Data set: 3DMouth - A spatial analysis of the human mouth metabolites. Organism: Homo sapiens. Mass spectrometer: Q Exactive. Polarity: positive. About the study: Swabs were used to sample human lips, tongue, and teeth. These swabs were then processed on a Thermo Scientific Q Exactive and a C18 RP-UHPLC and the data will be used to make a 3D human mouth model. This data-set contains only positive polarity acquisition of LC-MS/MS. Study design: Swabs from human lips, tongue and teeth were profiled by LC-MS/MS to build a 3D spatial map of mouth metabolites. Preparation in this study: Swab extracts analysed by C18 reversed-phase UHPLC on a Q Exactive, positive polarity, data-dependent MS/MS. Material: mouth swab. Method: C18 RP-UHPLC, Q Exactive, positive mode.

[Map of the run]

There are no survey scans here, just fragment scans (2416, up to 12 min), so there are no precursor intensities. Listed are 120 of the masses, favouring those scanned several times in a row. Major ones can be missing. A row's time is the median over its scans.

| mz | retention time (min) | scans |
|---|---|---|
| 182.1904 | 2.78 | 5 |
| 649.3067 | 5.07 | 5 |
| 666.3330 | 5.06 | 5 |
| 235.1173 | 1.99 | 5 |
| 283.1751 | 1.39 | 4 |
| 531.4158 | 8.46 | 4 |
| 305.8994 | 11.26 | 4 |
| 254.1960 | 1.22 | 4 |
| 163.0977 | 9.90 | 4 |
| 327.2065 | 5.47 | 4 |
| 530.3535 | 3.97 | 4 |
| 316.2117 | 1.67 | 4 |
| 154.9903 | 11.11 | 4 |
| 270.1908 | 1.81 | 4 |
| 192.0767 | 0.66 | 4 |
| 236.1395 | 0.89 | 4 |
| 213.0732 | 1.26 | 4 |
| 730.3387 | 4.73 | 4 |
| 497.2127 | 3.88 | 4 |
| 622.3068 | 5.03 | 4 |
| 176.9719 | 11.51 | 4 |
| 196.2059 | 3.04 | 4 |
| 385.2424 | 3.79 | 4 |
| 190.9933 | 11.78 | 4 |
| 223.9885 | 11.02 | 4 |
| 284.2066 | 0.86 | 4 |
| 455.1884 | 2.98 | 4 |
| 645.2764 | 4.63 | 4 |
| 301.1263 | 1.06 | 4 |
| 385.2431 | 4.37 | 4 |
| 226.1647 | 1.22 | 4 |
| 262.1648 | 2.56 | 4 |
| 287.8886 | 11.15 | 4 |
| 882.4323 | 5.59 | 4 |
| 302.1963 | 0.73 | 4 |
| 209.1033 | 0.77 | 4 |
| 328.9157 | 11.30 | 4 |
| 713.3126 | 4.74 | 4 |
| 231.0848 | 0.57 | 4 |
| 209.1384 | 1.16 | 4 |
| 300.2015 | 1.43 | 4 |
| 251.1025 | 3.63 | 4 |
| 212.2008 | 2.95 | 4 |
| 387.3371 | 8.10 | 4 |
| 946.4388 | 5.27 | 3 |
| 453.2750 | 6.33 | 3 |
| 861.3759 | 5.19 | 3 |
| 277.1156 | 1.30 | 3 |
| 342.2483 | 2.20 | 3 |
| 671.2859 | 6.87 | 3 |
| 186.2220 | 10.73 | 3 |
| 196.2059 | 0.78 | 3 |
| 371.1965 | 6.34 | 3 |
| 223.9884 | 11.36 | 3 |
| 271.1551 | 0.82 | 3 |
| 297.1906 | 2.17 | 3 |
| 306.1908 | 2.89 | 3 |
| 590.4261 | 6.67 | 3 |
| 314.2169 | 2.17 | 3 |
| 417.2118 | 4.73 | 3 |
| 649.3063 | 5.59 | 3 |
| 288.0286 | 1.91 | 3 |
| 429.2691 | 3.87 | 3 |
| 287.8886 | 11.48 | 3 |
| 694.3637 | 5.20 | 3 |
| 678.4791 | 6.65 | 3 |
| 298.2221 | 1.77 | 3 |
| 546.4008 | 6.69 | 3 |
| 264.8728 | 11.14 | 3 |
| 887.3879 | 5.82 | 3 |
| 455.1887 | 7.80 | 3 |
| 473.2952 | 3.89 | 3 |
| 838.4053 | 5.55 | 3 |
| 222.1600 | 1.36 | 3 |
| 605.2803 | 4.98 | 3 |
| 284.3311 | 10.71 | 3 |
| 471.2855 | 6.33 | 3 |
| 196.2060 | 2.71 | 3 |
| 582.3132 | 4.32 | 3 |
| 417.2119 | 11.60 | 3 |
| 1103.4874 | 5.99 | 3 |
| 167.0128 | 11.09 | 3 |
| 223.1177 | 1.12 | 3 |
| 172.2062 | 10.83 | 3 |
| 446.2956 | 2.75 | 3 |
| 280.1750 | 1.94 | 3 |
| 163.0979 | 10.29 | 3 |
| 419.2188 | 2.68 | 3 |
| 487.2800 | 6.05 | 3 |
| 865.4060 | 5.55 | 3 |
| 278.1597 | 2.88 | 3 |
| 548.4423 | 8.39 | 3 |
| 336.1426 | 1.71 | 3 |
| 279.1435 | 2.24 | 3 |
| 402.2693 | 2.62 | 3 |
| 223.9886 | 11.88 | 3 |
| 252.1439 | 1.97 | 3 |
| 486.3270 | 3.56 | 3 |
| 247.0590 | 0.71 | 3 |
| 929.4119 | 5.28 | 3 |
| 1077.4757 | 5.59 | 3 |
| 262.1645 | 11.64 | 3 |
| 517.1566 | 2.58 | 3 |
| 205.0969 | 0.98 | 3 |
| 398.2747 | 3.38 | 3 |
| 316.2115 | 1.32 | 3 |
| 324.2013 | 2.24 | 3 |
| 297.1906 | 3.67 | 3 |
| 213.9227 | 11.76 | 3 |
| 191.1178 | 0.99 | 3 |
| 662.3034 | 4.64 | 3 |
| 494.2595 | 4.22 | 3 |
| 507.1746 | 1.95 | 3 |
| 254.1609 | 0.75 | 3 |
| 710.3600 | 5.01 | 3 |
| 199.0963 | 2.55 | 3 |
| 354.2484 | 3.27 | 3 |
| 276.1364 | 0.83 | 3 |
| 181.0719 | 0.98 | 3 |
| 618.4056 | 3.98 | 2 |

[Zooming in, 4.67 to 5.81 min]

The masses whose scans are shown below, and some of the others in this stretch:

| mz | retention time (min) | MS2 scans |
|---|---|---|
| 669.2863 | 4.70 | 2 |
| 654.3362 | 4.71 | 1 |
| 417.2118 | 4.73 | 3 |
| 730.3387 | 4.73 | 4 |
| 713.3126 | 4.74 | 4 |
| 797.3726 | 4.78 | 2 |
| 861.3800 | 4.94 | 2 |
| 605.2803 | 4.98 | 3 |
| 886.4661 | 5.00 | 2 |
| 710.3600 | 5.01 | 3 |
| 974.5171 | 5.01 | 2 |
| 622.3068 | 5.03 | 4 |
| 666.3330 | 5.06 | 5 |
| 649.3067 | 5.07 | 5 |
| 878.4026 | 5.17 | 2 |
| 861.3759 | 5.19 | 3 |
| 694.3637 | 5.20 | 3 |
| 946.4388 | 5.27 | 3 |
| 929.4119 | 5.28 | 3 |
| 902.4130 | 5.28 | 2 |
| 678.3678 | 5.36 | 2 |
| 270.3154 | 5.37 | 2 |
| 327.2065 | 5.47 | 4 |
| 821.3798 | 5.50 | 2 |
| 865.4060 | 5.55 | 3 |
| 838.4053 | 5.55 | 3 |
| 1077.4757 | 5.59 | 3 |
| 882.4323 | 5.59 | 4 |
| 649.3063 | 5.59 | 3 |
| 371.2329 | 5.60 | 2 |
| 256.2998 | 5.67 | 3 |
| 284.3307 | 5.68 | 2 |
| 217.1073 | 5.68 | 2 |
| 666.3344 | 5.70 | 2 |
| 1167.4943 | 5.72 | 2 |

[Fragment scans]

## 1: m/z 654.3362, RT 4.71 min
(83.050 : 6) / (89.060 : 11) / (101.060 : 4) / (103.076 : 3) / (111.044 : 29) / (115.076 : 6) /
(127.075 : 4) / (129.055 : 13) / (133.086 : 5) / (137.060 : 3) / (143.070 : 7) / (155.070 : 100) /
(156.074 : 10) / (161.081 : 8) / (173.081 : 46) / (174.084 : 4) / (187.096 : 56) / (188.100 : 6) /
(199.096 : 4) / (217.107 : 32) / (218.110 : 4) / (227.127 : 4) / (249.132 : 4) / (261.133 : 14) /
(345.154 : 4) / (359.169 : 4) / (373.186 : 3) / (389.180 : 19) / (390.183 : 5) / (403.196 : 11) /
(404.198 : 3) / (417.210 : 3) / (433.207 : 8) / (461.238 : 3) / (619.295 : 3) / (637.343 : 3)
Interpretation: Best ion formula, uncertain: C29H52NO15+. Confidence 0.75.
Annotated peaks: 433.207 C20H33O10+; 403.196 C19H31O9+; 389.180 C18H29O9+; 261.133 C12H21O6+; 217.107 C10H17O5+; 187.096 C9H15O4+; 161.081 C7H13O4+; 143.070 C7H11O3+; 129.055 C6H9O3+; 115.076 C6H11O2+; 111.044 C6H7O2+; 101.060 C5H9O2+; 89.060 C4H9O2+; 83.050 C5H7O+

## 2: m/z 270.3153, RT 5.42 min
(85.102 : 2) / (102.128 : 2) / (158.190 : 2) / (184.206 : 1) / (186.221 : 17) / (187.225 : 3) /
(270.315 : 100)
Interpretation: Ion formula C18H40N+; adduct and structure open. Confidence 1.00. Class: Organonitrogen compounds.
Annotated peaks: 270.315 precursor; 186.221 C12H28N+ (loss of C6H12); 158.190 C10H24N+; 102.128 C6H16N+; 85.102 C6H13+

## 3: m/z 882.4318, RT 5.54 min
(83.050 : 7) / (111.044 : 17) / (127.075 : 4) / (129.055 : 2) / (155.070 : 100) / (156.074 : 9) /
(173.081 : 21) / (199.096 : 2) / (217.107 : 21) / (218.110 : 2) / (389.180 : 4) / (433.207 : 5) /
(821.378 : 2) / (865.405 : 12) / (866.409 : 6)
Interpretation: Ion C40H68NO20+, likely [M+NH4]+ of C40H64O20; structure open. Confidence 0.92.
Annotated peaks: 865.405 C40H65O20+ (loss of NH3); 433.207 C20H33O10+; 217.107 C10H17O5+; 127.075 C7H11O2+; 111.044 C6H7O2+; 83.050 C5H7O+

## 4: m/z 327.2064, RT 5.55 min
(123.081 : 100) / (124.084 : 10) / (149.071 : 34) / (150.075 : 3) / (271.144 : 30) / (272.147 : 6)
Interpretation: Ion C20H27N2O2+, likely [M+H]+ of C20H26N2O2; structure open. Confidence 0.97. Class: Benzene and substituted derivatives.
Annotated peaks: 271.144 C16H19N2O2+ (loss of C4H8); 149.071 C8H9N2O+; 123.081 C8H11O+

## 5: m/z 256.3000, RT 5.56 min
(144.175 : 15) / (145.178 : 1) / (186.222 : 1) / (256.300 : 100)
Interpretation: Ion formula C17H38N+; adduct and structure open. Confidence 1.00. Class: Organonitrogen compounds.
Annotated peaks: 256.300 precursor; 186.222 C12H28N+ (loss of C5H10); 144.175 C9H22N+

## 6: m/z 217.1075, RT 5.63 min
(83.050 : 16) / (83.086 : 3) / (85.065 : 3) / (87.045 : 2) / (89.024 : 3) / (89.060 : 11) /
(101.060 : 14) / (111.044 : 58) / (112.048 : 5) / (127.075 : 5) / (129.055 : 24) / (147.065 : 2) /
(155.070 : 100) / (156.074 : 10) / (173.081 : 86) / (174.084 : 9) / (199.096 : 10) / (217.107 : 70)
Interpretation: Ion formula C10H17O5+; adduct and structure open. May be an in-source fragment. Confidence 0.99.
Annotated peaks: 217.107 precursor; 199.096 C10H15O4+ (loss of H2O); 129.055 C6H9O3+ (loss of C4H8O2); 127.075 C7H11O2+ (loss of C3H6O3); 111.044 C6H7O2+; 101.060 C5H9O2+; 89.060 C4H9O2+; 83.050 C5H7O+

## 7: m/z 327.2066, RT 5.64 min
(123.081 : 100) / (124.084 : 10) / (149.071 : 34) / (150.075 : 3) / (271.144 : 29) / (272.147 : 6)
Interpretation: Ion C20H27N2O2+, likely [M+H]+ of C20H26N2O2; structure open. Confidence 0.97. Class: Benzene and substituted derivatives.
Annotated peaks: 271.144 C16H19N2O2+ (loss of C4H8); 149.071 C8H9N2O+; 123.081 C8H11O+

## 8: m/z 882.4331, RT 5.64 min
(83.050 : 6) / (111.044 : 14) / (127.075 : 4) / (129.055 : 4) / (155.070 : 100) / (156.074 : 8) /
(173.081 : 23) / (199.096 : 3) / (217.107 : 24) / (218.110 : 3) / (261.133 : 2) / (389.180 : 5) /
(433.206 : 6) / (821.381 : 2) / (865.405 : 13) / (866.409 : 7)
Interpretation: Ion C40H68NO20+, likely [M+NH4]+ of C40H64O20; structure open. Confidence 0.92.
Annotated peaks: 866.409 C39H64NO20+ (loss of CH4); 865.405 C40H65O20+ (loss of NH3); 433.206 C20H33O10+; 389.180 C18H29O9+; 217.107 C10H17O5+; 111.044 C6H7O2+; 83.050 C5H7O+

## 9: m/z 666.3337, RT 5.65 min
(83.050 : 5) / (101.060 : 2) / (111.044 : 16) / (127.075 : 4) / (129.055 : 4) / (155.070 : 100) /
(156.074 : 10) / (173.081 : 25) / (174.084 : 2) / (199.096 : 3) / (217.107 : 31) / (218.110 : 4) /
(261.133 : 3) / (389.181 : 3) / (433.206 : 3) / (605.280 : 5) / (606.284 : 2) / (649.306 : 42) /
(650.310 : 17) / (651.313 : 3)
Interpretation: Ion C30H52NO15+, likely [M+NH4]+ of C30H48O15; structure open. Confidence 0.96. Class: Carboxylic acids and derivatives.
Candidates for C30H48O15 [M+NH4]+, with the chance of each: O=C1CCCCC(=O)OCCOCCOC(=O)CCCCC(=O)OCCOCCOC(=O)CCCCC(=O)OCCOCCO1 (in silico): 0.21; not listed: 0.79
Annotated peaks: 649.306 C30H49O15+ (loss of NH3); 605.280 C28H45O14+ (loss of C2H7NO); 217.107 C10H17O5+; 129.055 C6H9O3+; 111.044 C6H7O2+; 83.050 C5H7O+

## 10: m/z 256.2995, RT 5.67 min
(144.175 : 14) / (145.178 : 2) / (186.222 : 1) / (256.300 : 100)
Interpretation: Ion formula C17H38N+; adduct and structure open. Confidence 1.00. Class: Organonitrogen compounds.
Annotated peaks: 256.300 precursor; 186.222 C12H28N+ (loss of C5H10); 144.175 C9H22N+

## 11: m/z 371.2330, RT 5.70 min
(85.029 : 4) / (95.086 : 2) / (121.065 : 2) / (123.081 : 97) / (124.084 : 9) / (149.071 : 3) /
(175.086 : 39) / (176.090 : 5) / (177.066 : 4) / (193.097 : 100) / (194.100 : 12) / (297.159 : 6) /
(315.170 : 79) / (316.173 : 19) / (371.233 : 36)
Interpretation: Ion C22H31N2O3+, likely [M+H]+ of C22H30N2O3; structure open. Confidence 0.90.
Annotated peaks: 371.233 precursor; 315.170 C18H23N2O3+ (loss of C4H8); 297.159 C18H21N2O2+ (loss of C4H10O); 193.097 C10H13N2O2+; 175.086 C10H11N2O+; 123.081 C8H11O+

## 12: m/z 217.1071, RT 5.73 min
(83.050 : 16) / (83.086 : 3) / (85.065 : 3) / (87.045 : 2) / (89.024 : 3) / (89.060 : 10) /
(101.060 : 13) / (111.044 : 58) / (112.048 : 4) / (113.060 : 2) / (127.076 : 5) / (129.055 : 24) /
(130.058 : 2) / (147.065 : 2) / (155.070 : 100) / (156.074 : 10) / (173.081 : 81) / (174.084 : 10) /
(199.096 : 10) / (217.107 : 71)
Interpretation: Ion formula C10H17O5+; adduct and structure open. May be an in-source fragment. Confidence 0.99.
Annotated peaks: 217.107 precursor; 199.096 C10H15O4+ (loss of H2O); 129.055 C6H9O3+ (loss of C4H8O2); 127.076 C7H11O2+ (loss of C3H6O3); 111.044 C6H7O2+; 101.060 C5H9O2+; 89.060 C4H9O2+; 83.050 C5H7O+

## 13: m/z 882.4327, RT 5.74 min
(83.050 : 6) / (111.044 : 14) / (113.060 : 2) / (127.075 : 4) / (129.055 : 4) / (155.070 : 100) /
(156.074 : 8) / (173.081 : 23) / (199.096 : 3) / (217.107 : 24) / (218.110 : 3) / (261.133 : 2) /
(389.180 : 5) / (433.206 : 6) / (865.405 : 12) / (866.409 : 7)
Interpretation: Ion C40H68NO20+, likely [M+NH4]+ of C40H64O20; structure open. Confidence 0.92.
Annotated peaks: 866.409 C39H64NO20+ (loss of CH4); 865.405 C40H65O20+ (loss of NH3); 433.206 C20H33O10+; 389.180 C18H29O9+; 217.107 C10H17O5+; 111.044 C6H7O2+; 83.050 C5H7O+

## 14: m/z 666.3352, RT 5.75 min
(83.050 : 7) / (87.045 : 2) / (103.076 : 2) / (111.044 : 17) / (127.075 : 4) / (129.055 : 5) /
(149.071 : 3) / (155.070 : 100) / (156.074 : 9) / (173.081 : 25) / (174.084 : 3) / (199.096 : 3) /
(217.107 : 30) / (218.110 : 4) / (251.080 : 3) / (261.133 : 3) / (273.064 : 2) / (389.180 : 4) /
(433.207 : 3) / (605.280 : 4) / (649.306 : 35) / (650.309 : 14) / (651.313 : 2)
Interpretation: Ion C30H52NO15+, likely [M+NH4]+ of C30H48O15; structure open. Confidence 0.96.
Candidates for C30H48O15 [M+NH4]+, with the chance of each: O=C1CCCCC(=O)OCCOCCOC(=O)CCCCC(=O)OCCOCCOC(=O)CCCCC(=O)OCCOCCO1 (in silico): 0.21; not listed: 0.79
Annotated peaks: 649.306 C30H49O15+ (loss of NH3); 605.280 C28H45O14+ (loss of C2H7NO); 217.107 C10H17O5+; 129.055 C6H9O3+; 127.075 C7H11O2+; 111.044 C6H7O2+; 83.050 C5H7O+

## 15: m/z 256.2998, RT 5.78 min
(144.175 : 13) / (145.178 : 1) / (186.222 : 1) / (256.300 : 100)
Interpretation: Ion formula C17H38N+; adduct and structure open. Confidence 1.00. Class: Organonitrogen compounds.
Annotated peaks: 256.300 precursor; 186.222 C12H28N+ (loss of C5H10); 144.175 C9H22N+

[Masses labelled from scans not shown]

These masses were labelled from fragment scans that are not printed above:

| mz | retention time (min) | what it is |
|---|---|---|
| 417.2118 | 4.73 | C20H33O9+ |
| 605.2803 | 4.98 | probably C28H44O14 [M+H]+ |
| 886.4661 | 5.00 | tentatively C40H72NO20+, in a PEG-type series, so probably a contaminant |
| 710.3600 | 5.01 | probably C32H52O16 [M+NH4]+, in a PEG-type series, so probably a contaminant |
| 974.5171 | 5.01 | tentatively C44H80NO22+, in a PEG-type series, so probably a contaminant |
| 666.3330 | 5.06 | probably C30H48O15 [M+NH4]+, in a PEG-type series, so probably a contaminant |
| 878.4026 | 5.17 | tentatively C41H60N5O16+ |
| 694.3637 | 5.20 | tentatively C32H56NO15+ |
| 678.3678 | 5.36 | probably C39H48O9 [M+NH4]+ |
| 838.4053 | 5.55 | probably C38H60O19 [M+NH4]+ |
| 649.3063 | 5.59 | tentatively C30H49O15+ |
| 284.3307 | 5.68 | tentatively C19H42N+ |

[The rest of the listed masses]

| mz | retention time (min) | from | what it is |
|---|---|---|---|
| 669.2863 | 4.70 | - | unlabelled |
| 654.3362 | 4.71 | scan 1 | tentatively C29H52NO15+ |
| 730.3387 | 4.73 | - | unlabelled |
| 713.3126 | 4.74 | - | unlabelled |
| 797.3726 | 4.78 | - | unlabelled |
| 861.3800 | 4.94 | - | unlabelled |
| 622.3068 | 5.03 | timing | probably [M+NH4]+ of the molecule that gives 605.2803 (C28H44O14) |
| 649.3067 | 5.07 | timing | probably [M+H]+ of the molecule that gives 666.3330 (C30H48O15), in a PEG-type series, so probably a contaminant |
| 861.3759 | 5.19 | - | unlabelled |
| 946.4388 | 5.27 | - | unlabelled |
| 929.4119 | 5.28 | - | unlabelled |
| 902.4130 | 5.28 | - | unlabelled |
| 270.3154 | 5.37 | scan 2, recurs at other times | C18H40N+ (perhaps background, or a peak's tail) |
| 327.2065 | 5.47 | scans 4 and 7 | probably C20H26N2O2 [M+H]+ |
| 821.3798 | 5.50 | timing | probably [M+H]+ of the molecule that gives 838.4053 (C38H60O19) |
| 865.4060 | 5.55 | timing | probably [M+H]+ of the molecule that gives 882.4323 (C40H64O20) |
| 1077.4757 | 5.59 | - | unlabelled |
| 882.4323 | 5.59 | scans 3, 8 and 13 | probably C40H64O20 [M+NH4]+ |
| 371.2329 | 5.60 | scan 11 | probably C22H30N2O3 [M+H]+ |
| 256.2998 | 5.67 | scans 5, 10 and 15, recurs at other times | C17H38N+ (perhaps background, or a peak's tail) |
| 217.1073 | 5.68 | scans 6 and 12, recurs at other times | C10H17O5+ (perhaps background, or a peak's tail) |
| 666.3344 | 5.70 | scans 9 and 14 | probably C30H48O15 [M+NH4]+ |
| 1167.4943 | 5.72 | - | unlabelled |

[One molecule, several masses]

- At 4.98 min, 2 masses probably come from one molecule, C28H44O14: 605.2803 [M+H]+ and 622.3068 [M+NH4]+.
- At 5.06 min, 2 masses probably come from one molecule, C30H48O15, in a PEG-type series, so probably a contaminant: 666.3330 [M+NH4]+ and 649.3067 [M+H]+.
- At 5.55 min, 2 masses probably come from one molecule, C38H60O19: 838.4053 [M+NH4]+ and 821.3798 [M+H]+.
- At 5.59 min, 2 masses probably come from one molecule, C40H64O20: 882.4323 [M+NH4]+ and 865.4060 [M+H]+.